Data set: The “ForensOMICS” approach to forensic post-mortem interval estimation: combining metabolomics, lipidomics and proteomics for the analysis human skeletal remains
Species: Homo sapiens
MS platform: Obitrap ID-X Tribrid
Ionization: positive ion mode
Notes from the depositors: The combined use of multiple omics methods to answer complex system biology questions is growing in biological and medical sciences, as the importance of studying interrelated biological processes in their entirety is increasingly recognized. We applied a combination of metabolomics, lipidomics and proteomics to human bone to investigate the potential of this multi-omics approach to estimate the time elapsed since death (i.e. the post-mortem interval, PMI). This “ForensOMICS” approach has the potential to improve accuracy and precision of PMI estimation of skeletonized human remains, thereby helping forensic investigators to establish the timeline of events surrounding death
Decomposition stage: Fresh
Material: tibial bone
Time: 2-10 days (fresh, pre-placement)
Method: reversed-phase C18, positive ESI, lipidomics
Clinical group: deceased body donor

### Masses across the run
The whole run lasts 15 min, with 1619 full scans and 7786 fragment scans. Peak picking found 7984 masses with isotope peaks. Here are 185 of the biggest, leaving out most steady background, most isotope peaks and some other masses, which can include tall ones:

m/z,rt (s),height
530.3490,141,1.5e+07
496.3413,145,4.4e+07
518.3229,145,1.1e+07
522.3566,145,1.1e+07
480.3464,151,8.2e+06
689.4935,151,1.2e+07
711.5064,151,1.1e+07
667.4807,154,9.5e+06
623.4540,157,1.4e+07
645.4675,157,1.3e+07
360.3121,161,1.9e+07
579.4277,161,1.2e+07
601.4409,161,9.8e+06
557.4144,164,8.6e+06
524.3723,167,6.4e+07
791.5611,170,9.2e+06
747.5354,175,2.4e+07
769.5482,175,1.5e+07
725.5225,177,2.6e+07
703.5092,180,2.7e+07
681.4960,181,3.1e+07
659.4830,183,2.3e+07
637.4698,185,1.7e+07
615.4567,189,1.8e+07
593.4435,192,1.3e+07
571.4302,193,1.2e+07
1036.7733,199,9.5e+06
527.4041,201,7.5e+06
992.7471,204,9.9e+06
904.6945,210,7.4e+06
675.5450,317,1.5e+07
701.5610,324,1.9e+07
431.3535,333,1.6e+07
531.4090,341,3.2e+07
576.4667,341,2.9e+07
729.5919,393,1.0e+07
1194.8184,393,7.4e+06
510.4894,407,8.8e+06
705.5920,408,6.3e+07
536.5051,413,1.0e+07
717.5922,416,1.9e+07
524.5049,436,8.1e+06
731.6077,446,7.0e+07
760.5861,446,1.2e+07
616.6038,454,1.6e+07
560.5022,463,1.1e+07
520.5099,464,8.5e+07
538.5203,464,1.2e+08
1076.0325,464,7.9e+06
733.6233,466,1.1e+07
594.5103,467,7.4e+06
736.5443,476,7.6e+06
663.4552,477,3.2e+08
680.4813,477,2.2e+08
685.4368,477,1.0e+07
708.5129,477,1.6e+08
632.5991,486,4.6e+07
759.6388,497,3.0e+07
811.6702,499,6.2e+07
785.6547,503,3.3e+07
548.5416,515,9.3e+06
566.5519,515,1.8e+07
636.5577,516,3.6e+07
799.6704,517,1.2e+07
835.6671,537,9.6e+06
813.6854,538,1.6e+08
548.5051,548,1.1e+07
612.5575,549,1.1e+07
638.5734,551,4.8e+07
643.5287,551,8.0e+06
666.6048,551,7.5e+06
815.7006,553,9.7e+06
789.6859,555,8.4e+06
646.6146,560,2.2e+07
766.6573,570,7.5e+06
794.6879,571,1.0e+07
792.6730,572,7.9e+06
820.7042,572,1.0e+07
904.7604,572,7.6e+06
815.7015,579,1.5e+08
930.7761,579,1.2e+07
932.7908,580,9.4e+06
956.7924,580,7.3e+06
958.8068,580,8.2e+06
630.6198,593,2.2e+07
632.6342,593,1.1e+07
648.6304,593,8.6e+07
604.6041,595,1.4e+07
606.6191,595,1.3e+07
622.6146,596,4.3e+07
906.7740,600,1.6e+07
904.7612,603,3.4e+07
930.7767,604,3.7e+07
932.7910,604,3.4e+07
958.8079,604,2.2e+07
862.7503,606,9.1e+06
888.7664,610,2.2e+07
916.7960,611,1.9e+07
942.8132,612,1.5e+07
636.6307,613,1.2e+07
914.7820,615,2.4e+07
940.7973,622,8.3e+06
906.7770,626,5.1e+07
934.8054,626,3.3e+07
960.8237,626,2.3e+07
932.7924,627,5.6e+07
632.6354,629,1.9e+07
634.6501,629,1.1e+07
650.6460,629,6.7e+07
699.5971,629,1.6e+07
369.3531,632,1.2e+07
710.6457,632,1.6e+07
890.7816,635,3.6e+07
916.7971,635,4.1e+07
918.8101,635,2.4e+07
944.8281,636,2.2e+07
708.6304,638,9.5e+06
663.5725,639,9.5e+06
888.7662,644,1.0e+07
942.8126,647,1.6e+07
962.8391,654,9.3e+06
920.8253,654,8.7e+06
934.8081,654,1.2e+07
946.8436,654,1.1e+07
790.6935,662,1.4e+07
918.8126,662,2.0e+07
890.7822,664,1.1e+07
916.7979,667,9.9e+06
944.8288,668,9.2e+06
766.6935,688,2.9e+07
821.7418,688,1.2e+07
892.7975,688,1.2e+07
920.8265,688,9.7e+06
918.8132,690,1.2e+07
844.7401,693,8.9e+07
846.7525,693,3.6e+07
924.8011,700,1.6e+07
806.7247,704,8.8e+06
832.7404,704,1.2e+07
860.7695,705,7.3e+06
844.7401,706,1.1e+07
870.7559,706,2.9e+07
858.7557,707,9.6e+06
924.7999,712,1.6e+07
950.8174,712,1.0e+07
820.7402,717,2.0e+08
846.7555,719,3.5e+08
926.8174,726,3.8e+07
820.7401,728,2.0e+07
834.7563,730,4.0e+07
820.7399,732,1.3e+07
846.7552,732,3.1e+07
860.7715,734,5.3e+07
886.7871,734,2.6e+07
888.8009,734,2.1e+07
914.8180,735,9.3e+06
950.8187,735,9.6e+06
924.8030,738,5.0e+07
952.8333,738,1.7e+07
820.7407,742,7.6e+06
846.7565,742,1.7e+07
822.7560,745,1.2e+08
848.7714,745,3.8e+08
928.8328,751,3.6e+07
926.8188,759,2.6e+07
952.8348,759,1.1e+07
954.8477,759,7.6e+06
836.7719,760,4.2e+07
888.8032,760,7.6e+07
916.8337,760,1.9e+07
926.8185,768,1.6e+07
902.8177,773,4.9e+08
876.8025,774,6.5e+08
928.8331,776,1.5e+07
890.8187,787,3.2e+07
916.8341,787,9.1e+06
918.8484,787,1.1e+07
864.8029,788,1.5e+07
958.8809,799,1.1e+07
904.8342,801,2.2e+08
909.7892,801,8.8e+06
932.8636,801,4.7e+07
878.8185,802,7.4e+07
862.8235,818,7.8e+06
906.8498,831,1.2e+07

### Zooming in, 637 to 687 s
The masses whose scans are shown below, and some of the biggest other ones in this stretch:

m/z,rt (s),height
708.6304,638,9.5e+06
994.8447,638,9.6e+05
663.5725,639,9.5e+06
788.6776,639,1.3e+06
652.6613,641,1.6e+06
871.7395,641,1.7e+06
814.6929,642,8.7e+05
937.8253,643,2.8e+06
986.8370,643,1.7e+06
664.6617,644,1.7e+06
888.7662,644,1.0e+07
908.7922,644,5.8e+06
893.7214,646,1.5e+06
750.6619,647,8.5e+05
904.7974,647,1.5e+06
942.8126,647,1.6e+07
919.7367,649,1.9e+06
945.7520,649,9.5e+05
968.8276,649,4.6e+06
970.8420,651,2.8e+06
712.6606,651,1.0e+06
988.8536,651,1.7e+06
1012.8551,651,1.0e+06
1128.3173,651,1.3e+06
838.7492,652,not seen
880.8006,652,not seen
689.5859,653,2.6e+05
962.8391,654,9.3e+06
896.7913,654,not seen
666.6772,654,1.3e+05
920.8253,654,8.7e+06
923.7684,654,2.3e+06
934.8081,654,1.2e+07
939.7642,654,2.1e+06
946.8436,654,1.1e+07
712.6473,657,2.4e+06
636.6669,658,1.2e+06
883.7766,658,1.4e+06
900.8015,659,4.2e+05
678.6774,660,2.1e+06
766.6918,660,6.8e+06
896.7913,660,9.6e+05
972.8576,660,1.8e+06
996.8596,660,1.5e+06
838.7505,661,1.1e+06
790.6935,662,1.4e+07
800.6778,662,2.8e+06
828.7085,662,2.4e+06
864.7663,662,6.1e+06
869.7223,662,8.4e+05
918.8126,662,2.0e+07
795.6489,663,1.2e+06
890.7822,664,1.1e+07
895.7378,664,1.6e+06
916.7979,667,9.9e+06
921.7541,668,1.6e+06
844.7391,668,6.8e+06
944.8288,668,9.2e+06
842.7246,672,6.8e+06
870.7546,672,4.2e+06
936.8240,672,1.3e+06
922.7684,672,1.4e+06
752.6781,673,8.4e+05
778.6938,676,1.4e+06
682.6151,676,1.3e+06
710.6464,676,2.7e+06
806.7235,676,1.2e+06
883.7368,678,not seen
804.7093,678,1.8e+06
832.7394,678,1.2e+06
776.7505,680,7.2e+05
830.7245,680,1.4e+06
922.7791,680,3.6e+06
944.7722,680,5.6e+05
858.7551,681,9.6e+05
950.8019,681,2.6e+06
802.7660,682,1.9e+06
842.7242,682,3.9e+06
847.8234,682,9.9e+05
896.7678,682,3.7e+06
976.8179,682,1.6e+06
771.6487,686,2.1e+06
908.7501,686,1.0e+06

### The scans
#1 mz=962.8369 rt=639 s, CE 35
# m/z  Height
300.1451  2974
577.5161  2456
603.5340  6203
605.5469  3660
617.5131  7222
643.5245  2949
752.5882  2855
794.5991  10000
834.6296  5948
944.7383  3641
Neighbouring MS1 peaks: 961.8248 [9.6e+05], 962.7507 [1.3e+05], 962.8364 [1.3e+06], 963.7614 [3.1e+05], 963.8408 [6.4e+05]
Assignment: Best ion formula, uncertain: C59H112NO8+. This scan alone may not settle the call.

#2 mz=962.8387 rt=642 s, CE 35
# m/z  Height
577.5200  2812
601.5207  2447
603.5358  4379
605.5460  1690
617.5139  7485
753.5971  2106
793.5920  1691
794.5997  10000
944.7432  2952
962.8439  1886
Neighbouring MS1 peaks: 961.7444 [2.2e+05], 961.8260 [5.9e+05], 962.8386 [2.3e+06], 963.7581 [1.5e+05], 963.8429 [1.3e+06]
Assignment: Best ion formula, uncertain: C59H112NO8+. This scan alone may not settle the call.

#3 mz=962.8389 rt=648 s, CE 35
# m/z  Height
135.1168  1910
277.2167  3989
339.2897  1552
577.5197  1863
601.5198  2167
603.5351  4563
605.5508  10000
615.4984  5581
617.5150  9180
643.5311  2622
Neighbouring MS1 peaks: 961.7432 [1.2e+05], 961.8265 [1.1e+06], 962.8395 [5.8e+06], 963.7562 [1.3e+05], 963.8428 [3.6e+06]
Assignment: Best ion formula, uncertain: C59H112NO8+.
Peak assignments: m/z 135.1168 C10H15+; m/z 277.2167 C18H29O2+; m/z 339.2897 C21H39O3+; m/z 577.5197 C37H69O4+; m/z 601.5198 C39H69O4+; m/z 603.5351 C39H71O4+; m/z 605.5508 C39H73O4+; m/z 617.5150 C39H69O5+

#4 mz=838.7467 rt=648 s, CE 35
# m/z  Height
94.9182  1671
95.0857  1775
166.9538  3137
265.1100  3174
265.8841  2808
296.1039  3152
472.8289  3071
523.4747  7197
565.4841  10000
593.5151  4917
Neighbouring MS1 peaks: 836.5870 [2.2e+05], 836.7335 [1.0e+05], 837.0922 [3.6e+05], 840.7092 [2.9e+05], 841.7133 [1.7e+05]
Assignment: Best ion formula, uncertain: C51H100NO7+. This scan alone may not settle the call.

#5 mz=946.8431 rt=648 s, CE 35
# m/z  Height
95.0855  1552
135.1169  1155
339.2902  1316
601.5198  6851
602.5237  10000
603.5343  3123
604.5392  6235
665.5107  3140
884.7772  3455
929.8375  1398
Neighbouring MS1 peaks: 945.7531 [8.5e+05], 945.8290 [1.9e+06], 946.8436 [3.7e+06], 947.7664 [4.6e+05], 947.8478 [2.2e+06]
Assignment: Best ion formula, uncertain: C59H112NO7+. This scan alone may not settle the call.

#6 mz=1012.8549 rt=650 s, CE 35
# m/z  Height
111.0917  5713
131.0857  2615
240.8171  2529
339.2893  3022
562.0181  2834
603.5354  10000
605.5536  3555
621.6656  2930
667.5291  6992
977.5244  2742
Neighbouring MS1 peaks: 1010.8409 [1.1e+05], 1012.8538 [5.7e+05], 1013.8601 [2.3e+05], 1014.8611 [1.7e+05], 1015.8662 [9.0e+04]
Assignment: Small ions: 131.0857 C10H11+, 111.0917 C6H11N2+. Formula: undetermined. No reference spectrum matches.

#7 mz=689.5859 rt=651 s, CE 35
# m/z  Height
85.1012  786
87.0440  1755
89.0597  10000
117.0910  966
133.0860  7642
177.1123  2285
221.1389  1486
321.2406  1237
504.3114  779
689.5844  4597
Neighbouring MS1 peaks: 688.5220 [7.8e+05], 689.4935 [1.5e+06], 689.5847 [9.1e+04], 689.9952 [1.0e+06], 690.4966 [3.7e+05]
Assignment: Small ions: 117.0910 C6H13O2+, 89.0597 C4H9O2+, 87.0440 C4H7O2+, 85.1012 C6H13+. Possible markers: 89.0597 (polyethylene glycol unit). Formula: undetermined. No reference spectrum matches. The spectrum may be mixed.

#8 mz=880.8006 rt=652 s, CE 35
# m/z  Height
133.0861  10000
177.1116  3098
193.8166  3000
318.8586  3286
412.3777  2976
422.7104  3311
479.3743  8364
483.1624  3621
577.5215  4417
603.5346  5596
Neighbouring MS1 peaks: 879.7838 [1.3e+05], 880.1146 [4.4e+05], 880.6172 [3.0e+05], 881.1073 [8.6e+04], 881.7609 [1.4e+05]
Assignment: Formula: undetermined. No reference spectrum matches.

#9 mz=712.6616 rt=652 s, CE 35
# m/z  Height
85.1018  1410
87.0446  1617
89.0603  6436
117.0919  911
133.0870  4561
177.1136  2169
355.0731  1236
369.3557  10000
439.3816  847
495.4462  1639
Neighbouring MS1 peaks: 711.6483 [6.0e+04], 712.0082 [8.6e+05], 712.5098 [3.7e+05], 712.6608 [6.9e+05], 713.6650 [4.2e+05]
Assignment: Small ions: 89.0603 C4H9O2+, 87.0446 C4H7O2+, 85.1018 C6H13+. Possible markers: 89.0603 (polyethylene glycol unit). Formula: undetermined. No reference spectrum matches.

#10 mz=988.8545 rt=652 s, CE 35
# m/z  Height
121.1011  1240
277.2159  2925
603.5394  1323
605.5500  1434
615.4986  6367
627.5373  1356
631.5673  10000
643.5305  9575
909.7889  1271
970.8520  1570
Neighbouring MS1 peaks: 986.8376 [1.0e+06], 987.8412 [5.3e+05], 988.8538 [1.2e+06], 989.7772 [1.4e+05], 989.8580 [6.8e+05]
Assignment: Best ion formula, uncertain: C61H114NO8+.
Peak assignments: m/z 121.1011 C9H13+; m/z 277.2159 C18H29O2+; m/z 605.5500 C39H73O4+; m/z 615.4986 C39H67O5+; m/z 627.5373 C41H71O4+; m/z 631.5673 C41H75O4+; m/z 643.5305 C41H71O5+; m/z 909.7889 C59H105O6+

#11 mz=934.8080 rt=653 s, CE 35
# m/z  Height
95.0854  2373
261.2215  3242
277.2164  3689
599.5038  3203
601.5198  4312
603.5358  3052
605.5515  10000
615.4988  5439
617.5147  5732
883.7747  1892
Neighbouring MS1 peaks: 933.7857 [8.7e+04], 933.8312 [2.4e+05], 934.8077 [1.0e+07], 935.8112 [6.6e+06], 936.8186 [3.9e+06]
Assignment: Best ion formula, uncertain: C57H108NO8+.
Peak assignments: m/z 95.0854 C7H11+; m/z 261.2215 C18H29O+; m/z 277.2164 C18H29O2+; m/z 601.5198 C39H69O4+; m/z 603.5358 C39H71O4+; m/z 605.5515 C39H73O4+; m/z 617.5147 C39H69O5+

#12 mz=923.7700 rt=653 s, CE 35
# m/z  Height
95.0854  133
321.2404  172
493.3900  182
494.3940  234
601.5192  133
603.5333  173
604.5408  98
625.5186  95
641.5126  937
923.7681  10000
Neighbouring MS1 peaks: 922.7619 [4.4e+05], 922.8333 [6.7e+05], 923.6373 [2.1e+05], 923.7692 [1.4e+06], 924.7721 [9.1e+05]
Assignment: Best ion formula, uncertain: C57H104NaO7+.
Peak assignments: m/z 95.0854 C7H11+; m/z 321.2404 C18H34NaO3+; m/z 493.3900 C30H53O5+; m/z 923.7681 C57H104NaO7+ (precursor)

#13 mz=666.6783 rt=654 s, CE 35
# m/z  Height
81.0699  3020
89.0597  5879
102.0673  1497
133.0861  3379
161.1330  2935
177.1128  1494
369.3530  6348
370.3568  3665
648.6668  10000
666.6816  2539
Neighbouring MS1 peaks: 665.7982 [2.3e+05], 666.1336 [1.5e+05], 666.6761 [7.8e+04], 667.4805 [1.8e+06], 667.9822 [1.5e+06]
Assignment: C43H88NO3+; most likely C43H87NO3 as [M+H]+. No structure assigned. The spectrum may be mixed.
Peak assignments: m/z 81.0699 C6H9+; m/z 161.1330 C12H17+; m/z 648.6668 C43H86NO2+ (H2O lost); m/z 666.6816 C43H88NO3+ (precursor)

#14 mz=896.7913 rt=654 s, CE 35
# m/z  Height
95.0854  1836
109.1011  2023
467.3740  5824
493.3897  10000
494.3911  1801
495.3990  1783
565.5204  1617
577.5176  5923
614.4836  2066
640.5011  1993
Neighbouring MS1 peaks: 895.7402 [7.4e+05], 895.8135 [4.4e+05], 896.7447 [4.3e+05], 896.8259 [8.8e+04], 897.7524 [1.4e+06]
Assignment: Small ions: 109.1011 C8H13+, 95.0854 C7H11+. Formula: undetermined. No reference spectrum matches.

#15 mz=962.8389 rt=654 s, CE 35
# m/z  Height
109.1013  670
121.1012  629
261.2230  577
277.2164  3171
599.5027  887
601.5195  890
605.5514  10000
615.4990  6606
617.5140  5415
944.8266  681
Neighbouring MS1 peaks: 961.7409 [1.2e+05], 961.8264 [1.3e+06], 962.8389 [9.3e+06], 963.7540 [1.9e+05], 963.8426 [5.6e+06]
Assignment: Best ion formula, uncertain: C59H112NO8+.
Peak assignments: m/z 109.1013 C8H13+; m/z 121.1012 C9H13+; m/z 277.2164 C18H29O2+; m/z 601.5195 C39H69O4+; m/z 605.5514 C39H73O4+; m/z 617.5140 C39H69O5+; m/z 944.8266 C59H110NO7+ (H2O lost)

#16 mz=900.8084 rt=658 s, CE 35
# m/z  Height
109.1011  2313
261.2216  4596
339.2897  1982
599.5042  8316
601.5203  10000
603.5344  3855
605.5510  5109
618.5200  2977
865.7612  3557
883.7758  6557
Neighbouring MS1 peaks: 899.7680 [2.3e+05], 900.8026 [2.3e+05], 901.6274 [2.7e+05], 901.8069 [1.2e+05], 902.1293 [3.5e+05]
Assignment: C57H106NO6+; most likely C57H102O6 as [M+NH4]+. No structure assigned.
Peak assignments: m/z 109.1011 C8H13+; m/z 261.2216 C18H29O+; m/z 339.2897 C21H39O3+; m/z 599.5042 C39H67O4+; m/z 601.5203 C39H69O4+; m/z 603.5344 C39H71O4+; m/z 605.5510 C39H73O4+; m/z 618.5200 C39H70O5+•; m/z 883.7758 C57H103O6+ (NH3 lost)

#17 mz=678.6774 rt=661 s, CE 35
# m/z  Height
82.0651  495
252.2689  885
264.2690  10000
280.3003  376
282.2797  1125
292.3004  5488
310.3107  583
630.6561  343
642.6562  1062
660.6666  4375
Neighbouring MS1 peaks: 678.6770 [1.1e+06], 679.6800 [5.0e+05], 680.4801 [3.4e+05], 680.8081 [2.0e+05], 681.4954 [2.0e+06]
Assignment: Level 3: Cer 44:1;O2 | C44H87NO3 | [M+H]+.
Peak assignments: m/z 82.0651 C5H8N+; m/z 252.2689 C17H34N+; m/z 264.2690 C18H34N+; m/z 282.2797 C18H36NO+; m/z 292.3004 C20H38N+; m/z 310.3107 C20H40NO+; m/z 642.6562 C44H84NO+ (2 H2O lost); m/z 660.6666 C44H86NO2+ (H2O lost)

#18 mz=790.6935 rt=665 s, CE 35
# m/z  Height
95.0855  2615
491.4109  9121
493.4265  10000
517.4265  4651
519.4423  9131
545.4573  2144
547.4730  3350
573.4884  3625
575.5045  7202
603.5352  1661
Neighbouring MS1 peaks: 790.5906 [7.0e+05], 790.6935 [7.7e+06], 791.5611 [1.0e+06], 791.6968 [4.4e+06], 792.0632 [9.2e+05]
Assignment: Level 3: TG 46:3 | C49H88O6 | [M+NH4]+. Only the total of carbons and double bonds is known.
Peak assignments: m/z 95.0855 C7H11+; m/z 491.4109 C31H55O4+; m/z 493.4265 C31H57O4+; m/z 517.4265 C33H57O4+; m/z 519.4423 C33H59O4+; m/z 545.4573 C35H61O4+; m/z 547.4730 C35H63O4+; m/z 573.4884 C37H65O4+; m/z 575.5045 C37H67O4+; m/z 603.5352 C39H71O4+

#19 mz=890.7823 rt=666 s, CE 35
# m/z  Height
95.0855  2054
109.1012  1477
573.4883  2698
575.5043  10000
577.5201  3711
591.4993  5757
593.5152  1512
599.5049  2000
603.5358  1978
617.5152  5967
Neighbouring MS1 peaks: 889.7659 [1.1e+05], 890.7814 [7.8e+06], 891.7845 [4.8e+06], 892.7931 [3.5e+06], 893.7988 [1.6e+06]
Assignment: C55H104NO7+; most likely C55H100O7 as [M+NH4]+. No structure assigned. Class: Glycerolipids.
Peak assignments: m/z 95.0855 C7H11+; m/z 109.1012 C8H13+; m/z 573.4883 C37H65O4+; m/z 575.5043 C37H67O4+; m/z 577.5201 C37H69O4+; m/z 591.4993 C37H67O5+; m/z 593.5152 C37H69O5+; m/z 603.5358 C39H71O4+; m/z 617.5152 C39H69O5+

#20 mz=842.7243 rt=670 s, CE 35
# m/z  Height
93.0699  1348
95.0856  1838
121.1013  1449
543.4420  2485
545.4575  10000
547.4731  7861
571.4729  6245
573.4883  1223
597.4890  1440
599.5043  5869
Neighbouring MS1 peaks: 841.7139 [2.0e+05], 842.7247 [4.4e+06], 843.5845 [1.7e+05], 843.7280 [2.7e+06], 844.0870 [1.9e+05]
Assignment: Level 3: TG 50:5 | C53H92O6 | [M+NH4]+. Only the total of carbons and double bonds is known.
Peak assignments: m/z 93.0699 C7H9+; m/z 95.0856 C7H11+; m/z 121.1013 C9H13+; m/z 543.4420 C35H59O4+; m/z 545.4575 C35H61O4+; m/z 547.4731 C35H63O4+; m/z 571.4729 C37H63O4+; m/z 573.4883 C37H65O4+; m/z 597.4890 C39H65O4+; m/z 599.5043 C39H67O4+

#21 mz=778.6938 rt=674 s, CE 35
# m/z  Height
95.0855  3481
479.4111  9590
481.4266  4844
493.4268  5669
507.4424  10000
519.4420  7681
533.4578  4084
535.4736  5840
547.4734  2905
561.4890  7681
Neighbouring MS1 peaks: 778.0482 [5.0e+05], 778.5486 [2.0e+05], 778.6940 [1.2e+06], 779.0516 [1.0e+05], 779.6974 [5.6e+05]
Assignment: Lipid: TG 45:2 (C48H88O6, [M+NH4]+). Only the total of carbons and double bonds is known.
Peak assignments: m/z 95.0855 C7H11+; m/z 479.4111 C30H55O4+; m/z 481.4266 C30H57O4+; m/z 493.4268 C31H57O4+; m/z 507.4424 C32H59O4+; m/z 519.4420 C33H59O4+; m/z 533.4578 C34H61O4+; m/z 535.4736 C34H63O4+; m/z 547.4734 C35H63O4+; m/z 561.4890 C36H65O4+

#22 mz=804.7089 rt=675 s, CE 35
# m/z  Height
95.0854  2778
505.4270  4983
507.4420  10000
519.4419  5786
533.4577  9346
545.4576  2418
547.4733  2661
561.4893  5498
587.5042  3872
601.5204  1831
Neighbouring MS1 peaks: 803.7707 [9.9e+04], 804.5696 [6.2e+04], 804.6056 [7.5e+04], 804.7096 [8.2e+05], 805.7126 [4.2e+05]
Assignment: Level 3: TG 47:3 | C50H90O6 | [M+NH4]+. Sum composition; the individual chains are not resolved.
Peak assignments: m/z 95.0854 C7H11+; m/z 505.4270 C32H57O4+; m/z 507.4420 C32H59O4+; m/z 519.4419 C33H59O4+; m/z 533.4577 C34H61O4+; m/z 545.4576 C35H61O4+; m/z 547.4733 C35H63O4+; m/z 561.4893 C36H65O4+; m/z 587.5042 C38H67O4+; m/z 601.5204 C39H69O4+

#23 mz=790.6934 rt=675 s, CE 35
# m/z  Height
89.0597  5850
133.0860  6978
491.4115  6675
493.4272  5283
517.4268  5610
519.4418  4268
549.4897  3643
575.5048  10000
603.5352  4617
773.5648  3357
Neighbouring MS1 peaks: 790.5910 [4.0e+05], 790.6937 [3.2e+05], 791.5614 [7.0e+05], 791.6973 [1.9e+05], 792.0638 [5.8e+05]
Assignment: Best ion formula, uncertain: C49H92NO6+.
Peak assignments: m/z 491.4115 C31H55O4+; m/z 493.4272 C31H57O4+; m/z 517.4268 C33H57O4+; m/z 519.4418 C33H59O4+; m/z 549.4897 C35H65O4+; m/z 575.5048 C37H67O4+; m/z 603.5352 C39H71O4+

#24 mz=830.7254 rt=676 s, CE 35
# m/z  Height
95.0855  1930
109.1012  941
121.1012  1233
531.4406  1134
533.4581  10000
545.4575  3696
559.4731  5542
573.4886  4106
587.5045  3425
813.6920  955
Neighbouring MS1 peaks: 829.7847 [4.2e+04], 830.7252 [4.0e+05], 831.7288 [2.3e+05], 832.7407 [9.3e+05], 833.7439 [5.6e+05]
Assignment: Lipid: TG 49:4 (C52H92O6, [M+NH4]+).
Peak assignments: m/z 95.0855 C7H11+; m/z 109.1012 C8H13+; m/z 121.1012 C9H13+; m/z 531.4406 C34H59O4+; m/z 533.4581 C34H61O4+; m/z 545.4575 C35H61O4+; m/z 559.4731 C36H63O4+; m/z 573.4886 C37H65O4+; m/z 587.5045 C38H67O4+

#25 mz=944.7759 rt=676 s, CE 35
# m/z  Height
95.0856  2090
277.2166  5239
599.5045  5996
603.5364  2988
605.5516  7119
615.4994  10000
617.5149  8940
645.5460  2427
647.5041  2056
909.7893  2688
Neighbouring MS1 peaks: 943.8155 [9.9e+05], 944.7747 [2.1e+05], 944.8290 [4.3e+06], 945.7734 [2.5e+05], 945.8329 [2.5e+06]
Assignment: Best ion formula, uncertain: C61H102NO6+. The spectrum may be mixed.
Peak assignments: m/z 95.0856 C7H11+; m/z 277.2166 C18H29O2+; m/z 599.5045 C39H67O4+; m/z 603.5364 C39H71O4+; m/z 605.5516 C39H73O4+; m/z 615.4994 C39H67O5+; m/z 617.5149 C39H69O5+; m/z 645.5460 C41H73O5+; m/z 647.5041 C43H67O4+

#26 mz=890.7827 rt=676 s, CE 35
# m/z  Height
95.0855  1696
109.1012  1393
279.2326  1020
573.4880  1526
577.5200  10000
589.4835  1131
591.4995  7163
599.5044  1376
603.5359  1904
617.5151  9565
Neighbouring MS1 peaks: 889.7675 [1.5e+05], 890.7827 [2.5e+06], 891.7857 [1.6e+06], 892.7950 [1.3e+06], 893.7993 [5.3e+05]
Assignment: C55H104NO7+; most likely C55H100O7 as [M+NH4]+. No structure assigned.
Peak assignments: m/z 95.0855 C7H11+; m/z 109.1012 C8H13+; m/z 279.2326 C18H31O2+; m/z 573.4880 C37H65O4+; m/z 577.5200 C37H69O4+; m/z 589.4835 C37H65O5+; m/z 591.4995 C37H67O5+; m/z 603.5359 C39H71O4+; m/z 617.5151 C39H69O5+

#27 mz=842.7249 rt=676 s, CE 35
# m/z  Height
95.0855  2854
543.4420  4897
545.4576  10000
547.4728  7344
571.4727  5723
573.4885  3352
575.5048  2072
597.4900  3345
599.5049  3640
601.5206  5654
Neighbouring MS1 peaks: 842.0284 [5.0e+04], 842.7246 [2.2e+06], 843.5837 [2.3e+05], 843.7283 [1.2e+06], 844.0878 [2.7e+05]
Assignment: Level 3: TG 50:5 | C53H92O6 | [M+NH4]+.
Peak assignments: m/z 95.0855 C7H11+; m/z 543.4420 C35H59O4+; m/z 545.4576 C35H61O4+; m/z 547.4728 C35H63O4+; m/z 571.4727 C37H63O4+; m/z 573.4885 C37H65O4+; m/z 575.5048 C37H67O4+; m/z 597.4900 C39H65O4+; m/z 599.5049 C39H67O4+; m/z 601.5206 C39H69O4+

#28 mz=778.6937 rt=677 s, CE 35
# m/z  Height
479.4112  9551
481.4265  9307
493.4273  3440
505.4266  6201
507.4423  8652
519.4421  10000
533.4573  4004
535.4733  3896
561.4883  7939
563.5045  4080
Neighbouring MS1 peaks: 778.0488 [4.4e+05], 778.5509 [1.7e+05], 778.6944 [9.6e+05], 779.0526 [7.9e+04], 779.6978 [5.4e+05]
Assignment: Level 3: TG 45:2 | C48H88O6 | [M+NH4]+. Sum composition; the individual chains are not resolved.
Peak assignments: m/z 479.4112 C30H55O4+; m/z 481.4265 C30H57O4+; m/z 493.4273 C31H57O4+; m/z 505.4266 C32H57O4+; m/z 507.4423 C32H59O4+; m/z 519.4421 C33H59O4+; m/z 533.4573 C34H61O4+; m/z 535.4733 C34H63O4+; m/z 561.4883 C36H65O4+; m/z 563.5045 C36H67O4+

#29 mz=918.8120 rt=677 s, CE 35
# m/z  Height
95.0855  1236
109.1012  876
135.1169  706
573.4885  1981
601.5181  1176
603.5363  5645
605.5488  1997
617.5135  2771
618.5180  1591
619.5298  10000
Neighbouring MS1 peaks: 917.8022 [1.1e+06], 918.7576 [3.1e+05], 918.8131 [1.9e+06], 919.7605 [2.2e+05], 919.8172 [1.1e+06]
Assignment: Ion formula C57H108NO7+; adduct and structure open.
Peak assignments: m/z 95.0855 C7H11+; m/z 109.1012 C8H13+; m/z 135.1169 C10H15+; m/z 573.4885 C37H65O4+; m/z 601.5181 C39H69O4+; m/z 603.5363 C39H71O4+; m/z 605.5488 C39H73O4+; m/z 617.5135 C39H69O5+; m/z 619.5298 C39H71O5+

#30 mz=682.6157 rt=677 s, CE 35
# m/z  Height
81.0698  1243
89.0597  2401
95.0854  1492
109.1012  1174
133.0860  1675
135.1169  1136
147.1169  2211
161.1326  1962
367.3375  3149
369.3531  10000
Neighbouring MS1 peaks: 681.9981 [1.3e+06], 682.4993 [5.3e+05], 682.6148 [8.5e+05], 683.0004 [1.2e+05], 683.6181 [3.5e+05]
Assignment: Likely the lipid CE 18:2;O (C45H76O3, [M+NH4]+). The spectrum may be mixed.
Peak assignments: m/z 81.0698 C6H9+; m/z 95.0854 C7H11+; m/z 109.1012 C8H13+; m/z 135.1169 C10H15+; m/z 147.1169 C11H15+; m/z 161.1326 C12H17+; m/z 367.3375 C27H43+; m/z 369.3531 C27H45+

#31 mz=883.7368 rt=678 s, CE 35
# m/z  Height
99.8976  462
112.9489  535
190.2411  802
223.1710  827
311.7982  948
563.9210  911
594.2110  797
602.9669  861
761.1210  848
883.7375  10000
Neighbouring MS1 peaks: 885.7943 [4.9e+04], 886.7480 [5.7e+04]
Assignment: Best ion formula, uncertain: C54H100NaO7+. This ion alone may not settle the call.

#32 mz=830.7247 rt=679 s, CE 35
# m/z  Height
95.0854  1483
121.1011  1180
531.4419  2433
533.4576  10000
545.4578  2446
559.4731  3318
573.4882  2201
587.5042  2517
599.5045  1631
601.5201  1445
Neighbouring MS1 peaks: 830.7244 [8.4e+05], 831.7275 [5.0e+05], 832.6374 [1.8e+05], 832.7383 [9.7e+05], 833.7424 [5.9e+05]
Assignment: triacylglycerol; TG 49:4; C52H92O6; [M+NH4]+.
Peak assignments: m/z 95.0854 C7H11+; m/z 121.1011 C9H13+; m/z 531.4419 C34H59O4+; m/z 533.4576 C34H61O4+; m/z 545.4578 C35H61O4+; m/z 559.4731 C36H63O4+; m/z 573.4882 C37H65O4+; m/z 587.5042 C38H67O4+; m/z 599.5045 C39H67O4+; m/z 601.5201 C39H69O4+

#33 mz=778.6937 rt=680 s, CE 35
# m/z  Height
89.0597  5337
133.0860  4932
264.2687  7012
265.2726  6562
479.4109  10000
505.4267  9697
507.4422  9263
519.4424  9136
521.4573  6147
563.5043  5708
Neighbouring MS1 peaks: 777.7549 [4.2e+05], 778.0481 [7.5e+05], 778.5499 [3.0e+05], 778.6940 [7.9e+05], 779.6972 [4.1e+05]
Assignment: Ion formula C48H92NO6+; adduct and structure open.
Peak assignments: m/z 264.2687 C18H34N+; m/z 479.4109 C30H55O4+; m/z 505.4267 C32H57O4+; m/z 507.4422 C32H59O4+; m/z 519.4424 C33H59O4+; m/z 521.4573 C33H61O4+; m/z 563.5043 C36H67O4+

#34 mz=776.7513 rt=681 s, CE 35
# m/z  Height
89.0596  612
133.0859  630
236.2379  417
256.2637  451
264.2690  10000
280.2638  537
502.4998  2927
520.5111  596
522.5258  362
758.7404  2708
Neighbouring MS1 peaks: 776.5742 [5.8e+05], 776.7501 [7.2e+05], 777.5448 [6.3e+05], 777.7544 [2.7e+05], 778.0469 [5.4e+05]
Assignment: Tentatively CCCCCCCCCCCCCC=CC(O)C(COC(=O)CCCCCCCCCCCCCCC)NC(=O)CCCCCCCCCCCCCCC or a related isomer (C50H97NO4, [M+H]+).
Peak assignments: m/z 236.2379 C16H30N+; m/z 256.2637 C16H34NO+; m/z 264.2690 C18H34N+; m/z 280.2638 C18H34NO+; m/z 502.4998 C34H64NO+; m/z 520.5111 C34H66NO2+; m/z 758.7404 C50H96NO3+ (H2O lost)

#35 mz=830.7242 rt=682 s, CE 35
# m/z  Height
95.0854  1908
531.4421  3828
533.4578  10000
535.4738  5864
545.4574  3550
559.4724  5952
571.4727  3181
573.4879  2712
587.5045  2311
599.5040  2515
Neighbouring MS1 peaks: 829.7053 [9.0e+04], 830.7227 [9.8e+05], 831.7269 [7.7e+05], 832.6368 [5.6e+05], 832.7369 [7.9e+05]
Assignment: triacylglycerol; TG 49:4; C52H92O6; [M+NH4]+.
Peak assignments: m/z 95.0854 C7H11+; m/z 531.4421 C34H59O4+; m/z 533.4578 C34H61O4+; m/z 535.4738 C34H63O4+; m/z 545.4574 C35H61O4+; m/z 559.4724 C36H63O4+; m/z 571.4727 C37H63O4+; m/z 573.4879 C37H65O4+; m/z 587.5045 C38H67O4+; m/z 599.5040 C39H67O4+

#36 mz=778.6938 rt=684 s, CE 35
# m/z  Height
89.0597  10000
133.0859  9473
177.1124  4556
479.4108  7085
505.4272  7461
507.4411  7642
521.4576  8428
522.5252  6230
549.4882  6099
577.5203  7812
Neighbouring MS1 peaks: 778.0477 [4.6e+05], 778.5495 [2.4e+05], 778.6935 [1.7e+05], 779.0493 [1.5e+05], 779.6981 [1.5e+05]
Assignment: Ion formula C48H92NO6+; adduct and structure open.
Peak assignments: m/z 479.4108 C30H55O4+; m/z 505.4272 C32H57O4+; m/z 507.4411 C32H59O4+; m/z 521.4576 C33H61O4+; m/z 522.5252 C34H68NO2+; m/z 549.4882 C35H65O4+; m/z 577.5203 C37H69O4+

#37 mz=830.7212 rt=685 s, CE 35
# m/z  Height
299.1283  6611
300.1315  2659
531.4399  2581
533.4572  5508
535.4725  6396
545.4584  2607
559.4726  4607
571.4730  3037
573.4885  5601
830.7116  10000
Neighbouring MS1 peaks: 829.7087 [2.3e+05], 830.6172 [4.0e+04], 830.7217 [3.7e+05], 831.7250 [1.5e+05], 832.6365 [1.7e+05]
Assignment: Lipid: TG 49:4 (C52H92O6, [M+NH4]+). Only the total of carbons and double bonds is known.
Peak assignments: m/z 299.1283 C18H19O4+; m/z 531.4399 C34H59O4+; m/z 533.4572 C34H61O4+; m/z 535.4725 C34H63O4+; m/z 545.4584 C35H61O4+; m/z 559.4726 C36H63O4+; m/z 571.4730 C37H63O4+; m/z 573.4885 C37H65O4+

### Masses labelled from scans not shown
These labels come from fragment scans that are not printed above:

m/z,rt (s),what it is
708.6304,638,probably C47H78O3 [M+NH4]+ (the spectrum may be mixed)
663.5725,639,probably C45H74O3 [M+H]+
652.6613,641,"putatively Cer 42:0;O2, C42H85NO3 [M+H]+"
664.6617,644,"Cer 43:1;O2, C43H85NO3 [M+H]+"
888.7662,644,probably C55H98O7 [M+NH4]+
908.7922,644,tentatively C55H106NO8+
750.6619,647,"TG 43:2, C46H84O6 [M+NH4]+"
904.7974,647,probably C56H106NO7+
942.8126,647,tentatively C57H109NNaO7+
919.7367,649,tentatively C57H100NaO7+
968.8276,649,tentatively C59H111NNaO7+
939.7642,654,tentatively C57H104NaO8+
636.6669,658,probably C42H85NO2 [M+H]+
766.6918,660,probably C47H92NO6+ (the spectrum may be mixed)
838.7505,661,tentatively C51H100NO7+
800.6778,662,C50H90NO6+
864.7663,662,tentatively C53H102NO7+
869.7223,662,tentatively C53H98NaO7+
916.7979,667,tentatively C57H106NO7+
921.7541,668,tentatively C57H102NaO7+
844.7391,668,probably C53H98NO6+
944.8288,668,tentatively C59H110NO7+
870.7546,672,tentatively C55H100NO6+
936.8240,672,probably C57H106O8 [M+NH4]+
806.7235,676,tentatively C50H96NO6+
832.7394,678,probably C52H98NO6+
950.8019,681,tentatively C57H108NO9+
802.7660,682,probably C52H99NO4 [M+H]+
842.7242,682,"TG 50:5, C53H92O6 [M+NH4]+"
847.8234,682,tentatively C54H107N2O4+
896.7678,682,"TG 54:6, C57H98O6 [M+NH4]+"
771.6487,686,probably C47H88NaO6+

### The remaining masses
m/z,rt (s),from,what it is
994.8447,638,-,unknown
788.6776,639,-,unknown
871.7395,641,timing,probably [M+H]+ of the molecule that gives 888.7662 (C55H98O7)
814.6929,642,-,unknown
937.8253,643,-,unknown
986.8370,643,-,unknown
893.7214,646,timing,probably [M+Na]+ of the molecule that gives 888.7662 (C55H98O7)
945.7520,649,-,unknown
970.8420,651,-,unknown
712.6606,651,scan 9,unknown
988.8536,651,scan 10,tentatively C61H114NO8+
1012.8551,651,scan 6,unknown
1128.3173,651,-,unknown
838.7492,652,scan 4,"tentatively C51H100NO7+ (not in the survey scan, so doubtful)"
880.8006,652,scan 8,unknown
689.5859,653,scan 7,unknown
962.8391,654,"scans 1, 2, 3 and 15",tentatively C59H112NO8+
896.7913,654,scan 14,unknown
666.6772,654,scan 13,probably C43H87NO3 [M+H]+ (the spectrum may be mixed)
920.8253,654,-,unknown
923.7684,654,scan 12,tentatively C57H104NaO7+
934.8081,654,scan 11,tentatively C57H108NO8+
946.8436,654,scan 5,tentatively C59H112NO7+
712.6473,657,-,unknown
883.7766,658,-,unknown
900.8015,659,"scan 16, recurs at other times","probably C57H102O6 [M+NH4]+ (perhaps background, or a peak's tail)"
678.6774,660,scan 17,"Cer 44:1;O2, C44H87NO3 [M+H]+"
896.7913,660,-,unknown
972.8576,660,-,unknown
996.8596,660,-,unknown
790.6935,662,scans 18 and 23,"TG 46:3, C49H88O6 [M+NH4]+"
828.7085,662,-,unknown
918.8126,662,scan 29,C57H108NO7+
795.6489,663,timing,probably [M+Na]+ of the molecule that gives 790.6935 (TG 46:3)
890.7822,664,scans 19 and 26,probably C55H100O7 [M+NH4]+
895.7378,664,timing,probably [M+Na]+ of the molecule that gives 890.7822 (C55H100O7)
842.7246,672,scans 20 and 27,"TG 50:5, C53H92O6 [M+NH4]+"
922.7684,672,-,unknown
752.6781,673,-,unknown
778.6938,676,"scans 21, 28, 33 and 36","TG 45:2, C48H88O6 [M+NH4]+"
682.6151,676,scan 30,"likely CE 18:2;O, C45H76O3 [M+NH4]+ (the spectrum may be mixed)"
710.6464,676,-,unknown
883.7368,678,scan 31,"tentatively C54H100NaO7+ (not in the survey scan, so doubtful)"
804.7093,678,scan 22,"TG 47:3, C50H90O6 [M+NH4]+"
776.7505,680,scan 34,"tentatively CCCCCCCCCCCCCC=CC(O)C(COC(=O)CCCCCCCCCCCCCCC)NC(=O)CCCCCCCCCCCCCCC or an isomer, C50H97NO4 [M+H]+"
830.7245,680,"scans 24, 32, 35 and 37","TG 49:4, C52H92O6 [M+NH4]+"
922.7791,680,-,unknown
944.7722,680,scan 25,tentatively C61H102NO6+ (the spectrum may be mixed)
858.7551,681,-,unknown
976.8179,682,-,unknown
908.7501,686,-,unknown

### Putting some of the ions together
- At 644 s, 3 masses probably come from one molecule, C55H98O7: 888.7662 [M+NH4]+, 871.7395 [M+H]+ and 893.7214 [M+Na]+.
- At 662 s, 2 masses probably come from one molecule, TG 46:3 (C49H88O6): 790.6935 [M+NH4]+ and 795.6489 [M+Na]+.
- At 664 s, 2 masses probably come from one molecule, C55H100O7: 890.7822 [M+NH4]+ and 895.7378 [M+Na]+.